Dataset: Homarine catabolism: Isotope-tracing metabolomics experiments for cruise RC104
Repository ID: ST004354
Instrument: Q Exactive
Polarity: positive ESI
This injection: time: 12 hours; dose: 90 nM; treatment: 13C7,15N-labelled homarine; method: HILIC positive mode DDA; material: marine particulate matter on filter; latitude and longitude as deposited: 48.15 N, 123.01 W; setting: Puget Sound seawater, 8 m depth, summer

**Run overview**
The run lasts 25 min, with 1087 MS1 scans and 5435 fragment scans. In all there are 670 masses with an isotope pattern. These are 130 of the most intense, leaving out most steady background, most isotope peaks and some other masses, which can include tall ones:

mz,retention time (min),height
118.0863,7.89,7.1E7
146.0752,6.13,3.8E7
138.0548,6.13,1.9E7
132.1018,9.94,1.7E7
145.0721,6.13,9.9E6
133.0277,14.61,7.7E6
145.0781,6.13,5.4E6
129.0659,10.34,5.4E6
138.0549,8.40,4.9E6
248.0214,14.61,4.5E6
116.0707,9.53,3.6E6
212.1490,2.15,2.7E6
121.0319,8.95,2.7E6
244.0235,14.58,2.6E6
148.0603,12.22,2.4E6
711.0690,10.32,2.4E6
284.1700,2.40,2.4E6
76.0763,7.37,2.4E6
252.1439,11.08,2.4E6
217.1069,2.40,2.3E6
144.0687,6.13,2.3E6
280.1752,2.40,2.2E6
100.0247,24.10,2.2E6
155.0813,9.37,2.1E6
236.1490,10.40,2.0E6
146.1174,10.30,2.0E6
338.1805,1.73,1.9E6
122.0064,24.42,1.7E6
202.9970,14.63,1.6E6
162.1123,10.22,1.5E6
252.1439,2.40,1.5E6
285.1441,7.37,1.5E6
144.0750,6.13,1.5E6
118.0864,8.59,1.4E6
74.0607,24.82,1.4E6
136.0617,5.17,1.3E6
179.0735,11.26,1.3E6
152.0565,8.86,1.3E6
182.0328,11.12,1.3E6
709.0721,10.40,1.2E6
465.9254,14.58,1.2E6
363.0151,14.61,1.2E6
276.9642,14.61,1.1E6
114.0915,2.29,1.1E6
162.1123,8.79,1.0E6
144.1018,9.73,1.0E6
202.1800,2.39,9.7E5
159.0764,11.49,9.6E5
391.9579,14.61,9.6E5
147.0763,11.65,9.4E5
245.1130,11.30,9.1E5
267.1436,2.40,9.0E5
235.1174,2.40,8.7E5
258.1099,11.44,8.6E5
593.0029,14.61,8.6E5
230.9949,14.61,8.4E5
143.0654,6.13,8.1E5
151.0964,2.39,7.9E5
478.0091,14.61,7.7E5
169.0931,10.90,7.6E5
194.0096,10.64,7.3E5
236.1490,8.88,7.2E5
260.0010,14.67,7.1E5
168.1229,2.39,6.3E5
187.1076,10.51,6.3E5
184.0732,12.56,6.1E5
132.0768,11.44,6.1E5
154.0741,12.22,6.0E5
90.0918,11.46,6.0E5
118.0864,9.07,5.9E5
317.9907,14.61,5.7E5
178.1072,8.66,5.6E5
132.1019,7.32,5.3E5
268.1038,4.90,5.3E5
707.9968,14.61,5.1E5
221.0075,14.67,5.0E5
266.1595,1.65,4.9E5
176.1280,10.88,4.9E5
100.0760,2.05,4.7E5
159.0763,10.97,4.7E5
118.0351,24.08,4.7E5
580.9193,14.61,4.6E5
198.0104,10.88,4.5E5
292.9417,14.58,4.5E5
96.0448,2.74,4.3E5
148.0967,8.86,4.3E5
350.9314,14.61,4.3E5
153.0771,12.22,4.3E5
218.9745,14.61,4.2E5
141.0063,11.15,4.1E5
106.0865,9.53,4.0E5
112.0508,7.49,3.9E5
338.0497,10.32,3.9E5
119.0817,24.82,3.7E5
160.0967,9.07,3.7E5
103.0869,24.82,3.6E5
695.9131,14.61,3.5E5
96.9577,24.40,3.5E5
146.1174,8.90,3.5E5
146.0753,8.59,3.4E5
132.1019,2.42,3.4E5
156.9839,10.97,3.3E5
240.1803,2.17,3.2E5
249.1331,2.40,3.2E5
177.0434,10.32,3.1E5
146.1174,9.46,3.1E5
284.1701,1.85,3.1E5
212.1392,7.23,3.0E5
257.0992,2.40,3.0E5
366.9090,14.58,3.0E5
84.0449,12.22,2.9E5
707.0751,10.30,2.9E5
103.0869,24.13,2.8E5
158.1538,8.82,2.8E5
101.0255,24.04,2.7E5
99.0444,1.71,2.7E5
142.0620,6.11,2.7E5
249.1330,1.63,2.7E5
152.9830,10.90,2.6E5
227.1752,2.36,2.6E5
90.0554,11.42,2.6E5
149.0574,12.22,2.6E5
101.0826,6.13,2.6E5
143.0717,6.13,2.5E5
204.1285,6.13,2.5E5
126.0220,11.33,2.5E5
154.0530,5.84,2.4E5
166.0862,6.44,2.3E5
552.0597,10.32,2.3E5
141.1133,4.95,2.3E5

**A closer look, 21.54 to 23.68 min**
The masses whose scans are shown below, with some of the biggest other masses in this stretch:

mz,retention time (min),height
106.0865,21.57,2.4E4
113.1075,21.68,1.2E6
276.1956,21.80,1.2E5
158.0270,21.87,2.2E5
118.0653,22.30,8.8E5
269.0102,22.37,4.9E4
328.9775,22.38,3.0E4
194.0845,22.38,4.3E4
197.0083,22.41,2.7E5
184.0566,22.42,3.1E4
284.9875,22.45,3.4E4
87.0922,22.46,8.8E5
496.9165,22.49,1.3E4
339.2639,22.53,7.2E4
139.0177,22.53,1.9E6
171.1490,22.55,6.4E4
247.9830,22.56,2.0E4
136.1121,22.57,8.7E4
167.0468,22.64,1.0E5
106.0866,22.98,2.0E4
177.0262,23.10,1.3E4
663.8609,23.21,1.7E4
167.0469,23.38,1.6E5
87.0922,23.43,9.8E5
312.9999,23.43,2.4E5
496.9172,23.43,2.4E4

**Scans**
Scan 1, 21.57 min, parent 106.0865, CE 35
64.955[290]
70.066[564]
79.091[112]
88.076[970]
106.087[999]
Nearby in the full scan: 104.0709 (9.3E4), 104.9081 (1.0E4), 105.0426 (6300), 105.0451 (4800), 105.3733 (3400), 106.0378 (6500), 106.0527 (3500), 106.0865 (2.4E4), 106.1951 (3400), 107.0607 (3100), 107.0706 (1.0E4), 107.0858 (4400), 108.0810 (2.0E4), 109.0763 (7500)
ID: Best structure, with high confidence: Diethanolamine, OCCNCCO (C4H11NO2, [M+H]+). Confidence 0.96.
Fragment ions:
106.087: C4H12NO2+ precursor
88.076: C4H10NO+ (loss of H2O)
70.066: C4H8N+ (loss of 2 H2O)
Chance of each structure for C4H11NO2 [M+H]+:
Diethanolamine, OCCNCCO: 96%
none of these: 4%

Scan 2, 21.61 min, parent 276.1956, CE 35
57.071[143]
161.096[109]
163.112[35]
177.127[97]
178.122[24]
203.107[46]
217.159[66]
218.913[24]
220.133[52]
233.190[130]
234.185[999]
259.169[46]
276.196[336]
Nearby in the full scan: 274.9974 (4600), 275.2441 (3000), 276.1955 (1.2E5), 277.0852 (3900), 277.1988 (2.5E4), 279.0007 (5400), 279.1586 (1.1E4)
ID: The ion is C17H26NO2+. Confidence 0.93.
Fragment ions:
276.196: C17H26NO2+ precursor
259.169: C17H23O2+ (loss of NH3)
234.185: C15H24NO+ (loss of C2H2O)
233.190: C16H25O+ (loss of HNCO)
220.133: C13H18NO2+ (loss of C4H8)
217.159: C15H21O+ (loss of C2H5NO)
203.107: C13H15O2+ (loss of C4H11N)
177.127: C12H17O+ (loss of C5H9NO)
161.096: C11H13O+ (loss of C6H13NO)
57.071: C4H9+
Chance of each structure for C17H25NO2 [M+H]+:
CC(C)(C)c1cc(C2CC(=O)N2)cc(C(C)(C)C)c1O (in silico): 10%
3-(3,5-ditert-butyl-2-hydroxyphenyl)prop-2-enamide, CC(C)(C)c1cc(C=CC(N)=O)c(O)c(C(C)(C)C)c1: 3%
none of these: 87%

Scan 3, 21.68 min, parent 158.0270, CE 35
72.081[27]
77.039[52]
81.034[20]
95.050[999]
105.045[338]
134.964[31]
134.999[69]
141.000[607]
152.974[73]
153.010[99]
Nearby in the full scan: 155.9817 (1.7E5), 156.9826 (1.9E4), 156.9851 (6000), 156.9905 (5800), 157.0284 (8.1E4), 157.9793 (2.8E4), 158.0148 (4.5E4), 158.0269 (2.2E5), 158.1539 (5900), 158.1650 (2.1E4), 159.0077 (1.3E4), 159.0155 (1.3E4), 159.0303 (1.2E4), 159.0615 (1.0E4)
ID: [M+H]+ of Benzenesulfonamide (C6H7NO2S); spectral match. N=S(=O)(O)c1ccccc1.
Fragment ions:
141.000: C6H5O2S+ (loss of NH3)
95.050: C6H7O+ (loss of HNOS)
81.034: C5H5O+ (loss of CH3NOS)
77.039: C6H5+ phenyl

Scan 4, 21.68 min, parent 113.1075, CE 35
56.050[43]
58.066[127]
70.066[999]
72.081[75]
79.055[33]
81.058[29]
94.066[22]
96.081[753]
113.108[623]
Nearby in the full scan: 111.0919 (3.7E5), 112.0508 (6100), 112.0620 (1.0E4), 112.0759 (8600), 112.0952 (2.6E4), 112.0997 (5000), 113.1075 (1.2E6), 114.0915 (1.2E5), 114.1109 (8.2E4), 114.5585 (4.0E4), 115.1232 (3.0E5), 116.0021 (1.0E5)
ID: C6H13N2+; most likely C6H12N2 as [M+H]+. No structure assigned. Confidence 0.96.
Fragment ions:
113.108: C6H13N2+ precursor
96.081: C6H10N+ (loss of NH3)
72.081: C4H10N+ (loss of C2H3N)
70.066: C4H8N+ (loss of C2H5N)
58.066: C3H8N+ (loss of C3H5N)
56.050: C3H6N+ (loss of C3H7N)

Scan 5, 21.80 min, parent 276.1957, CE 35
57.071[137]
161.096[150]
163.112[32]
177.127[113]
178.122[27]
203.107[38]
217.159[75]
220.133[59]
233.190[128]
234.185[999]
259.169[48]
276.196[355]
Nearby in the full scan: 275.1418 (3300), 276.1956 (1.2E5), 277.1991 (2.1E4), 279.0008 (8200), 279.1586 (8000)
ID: The ion is C17H26NO2+. Confidence 0.93.
Fragment ions:
276.196: C17H26NO2+ precursor
259.169: C17H23O2+ (loss of NH3)
234.185: C15H24NO+ (loss of C2H2O)
233.190: C16H25O+ (loss of HNCO)
220.133: C13H18NO2+ (loss of C4H8)
217.159: C15H21O+ (loss of C2H5NO)
177.127: C12H17O+ (loss of C5H9NO)
161.096: C11H13O+ (loss of C6H13NO)
57.071: C4H9+
Chance of each structure for C17H25NO2 [M+H]+:
CC(C)(C)c1cc(C2CC(=O)N2)cc(C(C)(C)C)c1O (in silico): 10%
3-(3,5-ditert-butyl-2-hydroxyphenyl)prop-2-enamide, CC(C)(C)c1cc(C=CC(N)=O)c(O)c(C(C)(C)C)c1: 3%
none of these: 87%

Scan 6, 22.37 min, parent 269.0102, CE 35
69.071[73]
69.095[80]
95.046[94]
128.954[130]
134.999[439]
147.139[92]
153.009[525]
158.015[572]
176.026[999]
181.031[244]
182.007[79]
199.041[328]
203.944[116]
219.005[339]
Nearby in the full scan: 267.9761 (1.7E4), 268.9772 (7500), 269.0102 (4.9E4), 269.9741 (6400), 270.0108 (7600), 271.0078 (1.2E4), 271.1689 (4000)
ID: Reads as metal adduct ion. Confidence 0.51.

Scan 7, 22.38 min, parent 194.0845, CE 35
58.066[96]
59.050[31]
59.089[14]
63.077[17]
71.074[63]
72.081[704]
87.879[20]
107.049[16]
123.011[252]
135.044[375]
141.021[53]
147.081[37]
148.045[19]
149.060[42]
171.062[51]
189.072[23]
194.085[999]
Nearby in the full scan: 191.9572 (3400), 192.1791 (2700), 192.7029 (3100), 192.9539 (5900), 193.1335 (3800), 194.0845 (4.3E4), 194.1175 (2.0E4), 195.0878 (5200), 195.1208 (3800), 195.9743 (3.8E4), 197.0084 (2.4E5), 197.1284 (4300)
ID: Ion formula probably C7H16NO3S+. Confidence 0.77.
Fragment ions:
194.085: C7H16NO3S+ precursor
123.011: C3H7O3S+ (loss of C4H9N)
72.081: C4H10N+ (loss of C3H6O3S)
59.050: C3H7O+ (loss of C4H9NO2S)
58.066: C3H8N+ (loss of C4H8O3S)

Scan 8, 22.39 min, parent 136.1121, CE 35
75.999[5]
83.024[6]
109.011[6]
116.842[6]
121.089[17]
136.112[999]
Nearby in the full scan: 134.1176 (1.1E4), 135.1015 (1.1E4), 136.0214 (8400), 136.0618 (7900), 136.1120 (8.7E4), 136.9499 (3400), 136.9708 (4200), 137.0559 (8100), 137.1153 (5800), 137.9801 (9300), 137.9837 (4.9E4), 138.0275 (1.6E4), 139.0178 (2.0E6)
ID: The ion is C9H14N+.

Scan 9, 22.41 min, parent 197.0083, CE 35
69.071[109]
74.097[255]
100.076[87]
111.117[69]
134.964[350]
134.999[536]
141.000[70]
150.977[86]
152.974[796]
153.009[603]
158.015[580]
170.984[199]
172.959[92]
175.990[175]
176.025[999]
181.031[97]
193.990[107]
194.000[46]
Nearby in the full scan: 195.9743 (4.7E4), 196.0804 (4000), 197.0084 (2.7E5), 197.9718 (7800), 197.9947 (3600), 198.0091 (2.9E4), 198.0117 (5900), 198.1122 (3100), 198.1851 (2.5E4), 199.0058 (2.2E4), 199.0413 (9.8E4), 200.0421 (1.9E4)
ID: Reads as inorganic or metal-containing ion. A better scan would help confirm this. Confidence 0.78.

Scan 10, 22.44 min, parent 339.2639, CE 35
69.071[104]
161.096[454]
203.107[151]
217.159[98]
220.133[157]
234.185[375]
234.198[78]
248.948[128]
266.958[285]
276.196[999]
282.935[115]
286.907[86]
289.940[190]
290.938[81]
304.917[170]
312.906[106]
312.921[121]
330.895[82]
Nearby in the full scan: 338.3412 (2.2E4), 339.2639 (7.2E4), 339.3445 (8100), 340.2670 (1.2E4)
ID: Low-mass fragments fit 161.096 C11H13O+, 69.071 C5H9+. Formula candidates: C19H35N2O3+ 0.37.

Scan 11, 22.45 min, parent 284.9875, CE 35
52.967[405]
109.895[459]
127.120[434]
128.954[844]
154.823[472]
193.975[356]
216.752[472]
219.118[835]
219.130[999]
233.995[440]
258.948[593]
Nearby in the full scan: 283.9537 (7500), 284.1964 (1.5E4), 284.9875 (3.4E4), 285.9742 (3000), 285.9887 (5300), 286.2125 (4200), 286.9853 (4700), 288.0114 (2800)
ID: Reads as inorganic or metal-containing ion. Confidence 0.65.

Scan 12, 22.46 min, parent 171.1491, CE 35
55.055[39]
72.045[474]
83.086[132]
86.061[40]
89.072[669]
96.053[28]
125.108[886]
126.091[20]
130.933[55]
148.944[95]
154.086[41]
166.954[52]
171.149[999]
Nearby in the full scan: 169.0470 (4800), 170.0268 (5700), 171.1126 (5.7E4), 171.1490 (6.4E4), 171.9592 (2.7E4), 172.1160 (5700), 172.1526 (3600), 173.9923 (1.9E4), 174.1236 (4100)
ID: C9H19N2O+; most likely C9H18N2O as [M+H]+. No structure assigned. A better scan would help confirm this. Confidence 0.90.
Fragment ions:
171.149: C9H19N2O+ precursor
125.108: C7H13N2+ (loss of C2H6O)
89.072: C3H9N2O+ (loss of C6H10)
86.061: C4H8NO+ (loss of C5H11N)
83.086: C6H11+ (loss of C3H8N2O)
72.045: C3H6NO+ (loss of C6H13N)
55.055: C4H7+ (loss of C5H12N2O)
Chance of each structure for C9H18N2O [M+H]+:
3-Cyclohexyl-1,1-dimethylurea, CN(C)C(=O)NC1CCCCC1: 14%
none of these: 86%

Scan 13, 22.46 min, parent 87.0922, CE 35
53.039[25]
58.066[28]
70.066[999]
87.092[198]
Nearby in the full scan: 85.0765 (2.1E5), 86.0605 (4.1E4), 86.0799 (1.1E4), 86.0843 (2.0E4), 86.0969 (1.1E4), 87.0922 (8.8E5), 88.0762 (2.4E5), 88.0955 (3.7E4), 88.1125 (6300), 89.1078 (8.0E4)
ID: C4H11N2+; most likely C4H10N2 as [M+H]+. No structure assigned. Confidence 0.85.
Fragment ions:
87.092: C4H11N2+ precursor
70.066: C4H8N+ (loss of NH3)
Chance of each structure for C4H10N2 [M+H]+:
2-methylprop-1-ene-1,1-diamine, CC(C)=C(N)N: 11%
1-imino-2-methylpropan-2-amine, CC(C)(N)C=N: 4%
but-3-ene-1,1-diamine, C=CCC(N)N: 4%
2-(methylideneamino)propan-2-amine, C=NC(C)(C)N: 4%
pyrrolidin-3-amine, NC1CCNC1: 3%
none of these: 74%

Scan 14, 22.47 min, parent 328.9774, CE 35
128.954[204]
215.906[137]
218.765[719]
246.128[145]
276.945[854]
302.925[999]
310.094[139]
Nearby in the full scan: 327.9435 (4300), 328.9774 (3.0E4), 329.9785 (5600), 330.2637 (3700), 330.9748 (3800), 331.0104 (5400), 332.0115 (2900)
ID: Reads as inorganic or metal-containing ion. Confidence 0.80.

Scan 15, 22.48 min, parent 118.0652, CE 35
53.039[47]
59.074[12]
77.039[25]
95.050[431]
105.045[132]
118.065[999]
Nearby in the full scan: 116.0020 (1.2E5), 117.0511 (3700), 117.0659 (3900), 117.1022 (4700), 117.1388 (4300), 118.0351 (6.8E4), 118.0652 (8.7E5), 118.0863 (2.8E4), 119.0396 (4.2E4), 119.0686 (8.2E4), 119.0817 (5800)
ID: Ion formula probably C8H8N+.

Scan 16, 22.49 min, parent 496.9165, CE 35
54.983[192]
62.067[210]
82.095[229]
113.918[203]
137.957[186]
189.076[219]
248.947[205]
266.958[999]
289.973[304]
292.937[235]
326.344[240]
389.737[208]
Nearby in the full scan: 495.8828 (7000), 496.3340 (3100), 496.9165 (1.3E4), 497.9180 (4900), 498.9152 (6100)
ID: Reads as inorganic or metal-containing ion. Confidence 0.65.

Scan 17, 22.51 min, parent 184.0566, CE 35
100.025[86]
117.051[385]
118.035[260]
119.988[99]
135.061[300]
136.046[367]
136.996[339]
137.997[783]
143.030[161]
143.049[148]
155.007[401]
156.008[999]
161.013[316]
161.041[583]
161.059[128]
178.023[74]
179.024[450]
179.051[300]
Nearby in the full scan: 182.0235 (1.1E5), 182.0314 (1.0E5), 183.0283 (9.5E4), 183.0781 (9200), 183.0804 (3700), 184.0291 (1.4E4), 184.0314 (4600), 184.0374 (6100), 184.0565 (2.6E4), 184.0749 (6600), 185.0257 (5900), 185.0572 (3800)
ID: No annotation. The spectrum may be mixed.

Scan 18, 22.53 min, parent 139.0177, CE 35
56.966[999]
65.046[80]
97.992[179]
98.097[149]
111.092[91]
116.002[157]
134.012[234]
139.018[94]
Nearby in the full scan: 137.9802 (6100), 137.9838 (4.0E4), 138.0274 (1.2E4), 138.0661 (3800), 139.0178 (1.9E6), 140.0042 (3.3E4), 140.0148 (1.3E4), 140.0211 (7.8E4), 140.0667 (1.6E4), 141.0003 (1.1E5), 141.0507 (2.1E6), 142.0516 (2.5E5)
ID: Probably not a sample metabolite as such: calcium adduct ion, CaC4H7N2O+. Confidence 0.59.

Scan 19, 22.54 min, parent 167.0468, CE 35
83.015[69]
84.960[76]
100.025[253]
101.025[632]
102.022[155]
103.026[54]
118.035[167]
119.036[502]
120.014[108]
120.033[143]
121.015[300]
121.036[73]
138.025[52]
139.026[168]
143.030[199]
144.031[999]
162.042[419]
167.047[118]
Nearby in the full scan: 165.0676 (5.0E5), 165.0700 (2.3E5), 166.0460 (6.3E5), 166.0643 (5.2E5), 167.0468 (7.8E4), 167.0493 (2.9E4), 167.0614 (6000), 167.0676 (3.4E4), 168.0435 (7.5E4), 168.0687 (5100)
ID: Not annotated. The spectrum may be mixed.

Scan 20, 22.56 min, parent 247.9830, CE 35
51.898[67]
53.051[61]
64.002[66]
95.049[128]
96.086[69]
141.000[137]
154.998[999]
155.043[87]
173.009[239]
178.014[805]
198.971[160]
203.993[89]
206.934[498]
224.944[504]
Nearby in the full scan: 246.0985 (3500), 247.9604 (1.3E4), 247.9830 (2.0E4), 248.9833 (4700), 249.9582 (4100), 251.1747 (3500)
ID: Low-mass fragments fit 173.009 C6H5O6+.

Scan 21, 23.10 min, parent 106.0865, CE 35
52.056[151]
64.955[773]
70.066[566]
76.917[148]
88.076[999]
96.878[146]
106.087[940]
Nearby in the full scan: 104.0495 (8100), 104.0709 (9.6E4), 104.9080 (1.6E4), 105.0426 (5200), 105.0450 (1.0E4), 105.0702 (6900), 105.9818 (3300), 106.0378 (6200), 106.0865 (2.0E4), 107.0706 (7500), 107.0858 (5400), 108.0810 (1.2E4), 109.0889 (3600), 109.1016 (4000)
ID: The ion is C4H12NO2+. This ion alone may not settle the call. Confidence 0.91.
Fragment ions:
106.087: C4H12NO2+ precursor
88.076: C4H10NO+ (loss of H2O)
70.066: C4H8N+ (loss of 2 H2O)

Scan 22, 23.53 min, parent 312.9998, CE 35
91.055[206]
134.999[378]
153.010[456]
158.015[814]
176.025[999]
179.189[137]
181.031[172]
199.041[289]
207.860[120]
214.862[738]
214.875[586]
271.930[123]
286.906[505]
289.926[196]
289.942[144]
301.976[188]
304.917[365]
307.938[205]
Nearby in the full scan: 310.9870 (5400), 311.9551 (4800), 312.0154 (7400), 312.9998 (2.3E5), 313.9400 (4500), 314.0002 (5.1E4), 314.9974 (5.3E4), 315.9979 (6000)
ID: Reads as inorganic or metal-containing ion. A better scan would help confirm this. Confidence 0.78.

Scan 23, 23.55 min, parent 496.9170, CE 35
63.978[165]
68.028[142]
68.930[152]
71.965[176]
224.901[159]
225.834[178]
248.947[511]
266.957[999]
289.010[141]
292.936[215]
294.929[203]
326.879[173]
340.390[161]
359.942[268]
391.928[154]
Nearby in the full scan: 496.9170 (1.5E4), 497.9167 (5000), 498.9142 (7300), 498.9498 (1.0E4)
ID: Reads as inorganic or metal-containing ion. Confidence 0.65.

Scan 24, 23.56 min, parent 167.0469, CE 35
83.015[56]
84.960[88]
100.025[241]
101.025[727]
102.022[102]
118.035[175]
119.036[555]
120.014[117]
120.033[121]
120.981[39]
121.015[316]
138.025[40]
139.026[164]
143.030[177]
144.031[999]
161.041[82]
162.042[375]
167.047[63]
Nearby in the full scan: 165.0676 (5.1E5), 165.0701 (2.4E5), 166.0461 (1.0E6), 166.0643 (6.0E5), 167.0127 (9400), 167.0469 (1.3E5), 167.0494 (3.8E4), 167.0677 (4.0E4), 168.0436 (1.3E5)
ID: No annotation.

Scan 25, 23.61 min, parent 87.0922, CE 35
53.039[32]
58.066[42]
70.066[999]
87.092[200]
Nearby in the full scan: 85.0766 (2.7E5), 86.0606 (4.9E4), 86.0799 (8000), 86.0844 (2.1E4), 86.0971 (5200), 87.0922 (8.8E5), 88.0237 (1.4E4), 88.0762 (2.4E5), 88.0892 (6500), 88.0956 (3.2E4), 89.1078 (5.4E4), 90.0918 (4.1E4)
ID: C4H11N2+; most likely C4H10N2 as [M+H]+. No structure assigned. Confidence 0.87.
Fragment ions:
87.092: C4H11N2+ precursor
70.066: C4H8N+ (loss of NH3)
58.066: C3H8N+ (loss of CH3N)

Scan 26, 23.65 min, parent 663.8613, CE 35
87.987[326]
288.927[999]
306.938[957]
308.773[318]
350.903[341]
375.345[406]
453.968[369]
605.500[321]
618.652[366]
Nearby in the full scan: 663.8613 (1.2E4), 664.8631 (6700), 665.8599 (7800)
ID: Reads as inorganic or metal-containing ion. Confidence 0.65.

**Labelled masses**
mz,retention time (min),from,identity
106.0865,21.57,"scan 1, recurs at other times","Diethanolamine, C4H11NO2 [M+H]+, usually a lab contaminant (perhaps background, or a peak's tail)"
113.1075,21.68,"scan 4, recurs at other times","probably C6H12N2 [M+H]+ (perhaps background, or a peak's tail)"
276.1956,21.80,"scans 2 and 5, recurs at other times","C17H26NO2+ (perhaps background, or a peak's tail)"
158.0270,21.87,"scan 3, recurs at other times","putatively Benzenesulfonamide, C6H7NO2S [M+H]+ (perhaps background, or a peak's tail)"
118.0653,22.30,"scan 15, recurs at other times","tentatively C8H8N+ (perhaps background, or a peak's tail)"
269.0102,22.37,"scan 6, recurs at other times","probably a metal adduct ion (perhaps background, or a peak's tail)"
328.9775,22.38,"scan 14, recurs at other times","probably an inorganic or metal-containing ion (perhaps background, or a peak's tail)"
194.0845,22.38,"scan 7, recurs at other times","tentatively C7H16NO3S+ (perhaps background, or a peak's tail)"
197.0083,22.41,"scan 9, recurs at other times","probably an inorganic or metal-containing ion (perhaps background, or a peak's tail)"
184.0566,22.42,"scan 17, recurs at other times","unknown (perhaps background, or a peak's tail)"
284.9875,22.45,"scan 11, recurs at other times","probably an inorganic or metal-containing ion (perhaps background, or a peak's tail)"
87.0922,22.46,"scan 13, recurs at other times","probably C4H10N2 [M+H]+ (perhaps background, or a peak's tail)"
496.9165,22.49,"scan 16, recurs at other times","probably an inorganic or metal-containing ion (perhaps background, or a peak's tail)"
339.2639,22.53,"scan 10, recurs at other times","unknown (perhaps background, or a peak's tail)"
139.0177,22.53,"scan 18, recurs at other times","probably a calcium adduct ion (perhaps background, or a peak's tail)"
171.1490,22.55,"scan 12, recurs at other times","probably C9H18N2O [M+H]+ (perhaps background, or a peak's tail)"
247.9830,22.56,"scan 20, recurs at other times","unknown (perhaps background, or a peak's tail)"
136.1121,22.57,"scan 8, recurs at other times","probably C9H14N+ (perhaps background, or a peak's tail)"
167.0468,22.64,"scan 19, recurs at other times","unknown (perhaps background, or a peak's tail)"
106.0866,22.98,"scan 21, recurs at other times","probably C4H12NO2+ (perhaps background, or a peak's tail)"
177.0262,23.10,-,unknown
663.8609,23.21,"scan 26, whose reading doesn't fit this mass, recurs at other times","unknown (perhaps background, or a peak's tail)"
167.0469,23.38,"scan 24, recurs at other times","unknown (perhaps background, or a peak's tail)"
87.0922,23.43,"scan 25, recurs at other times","probably C4H10N2 [M+H]+ (perhaps background, or a peak's tail)"
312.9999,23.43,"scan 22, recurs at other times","probably an inorganic or metal-containing ion (perhaps background, or a peak's tail)"
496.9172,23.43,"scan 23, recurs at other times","probably an inorganic or metal-containing ion (perhaps background, or a peak's tail)"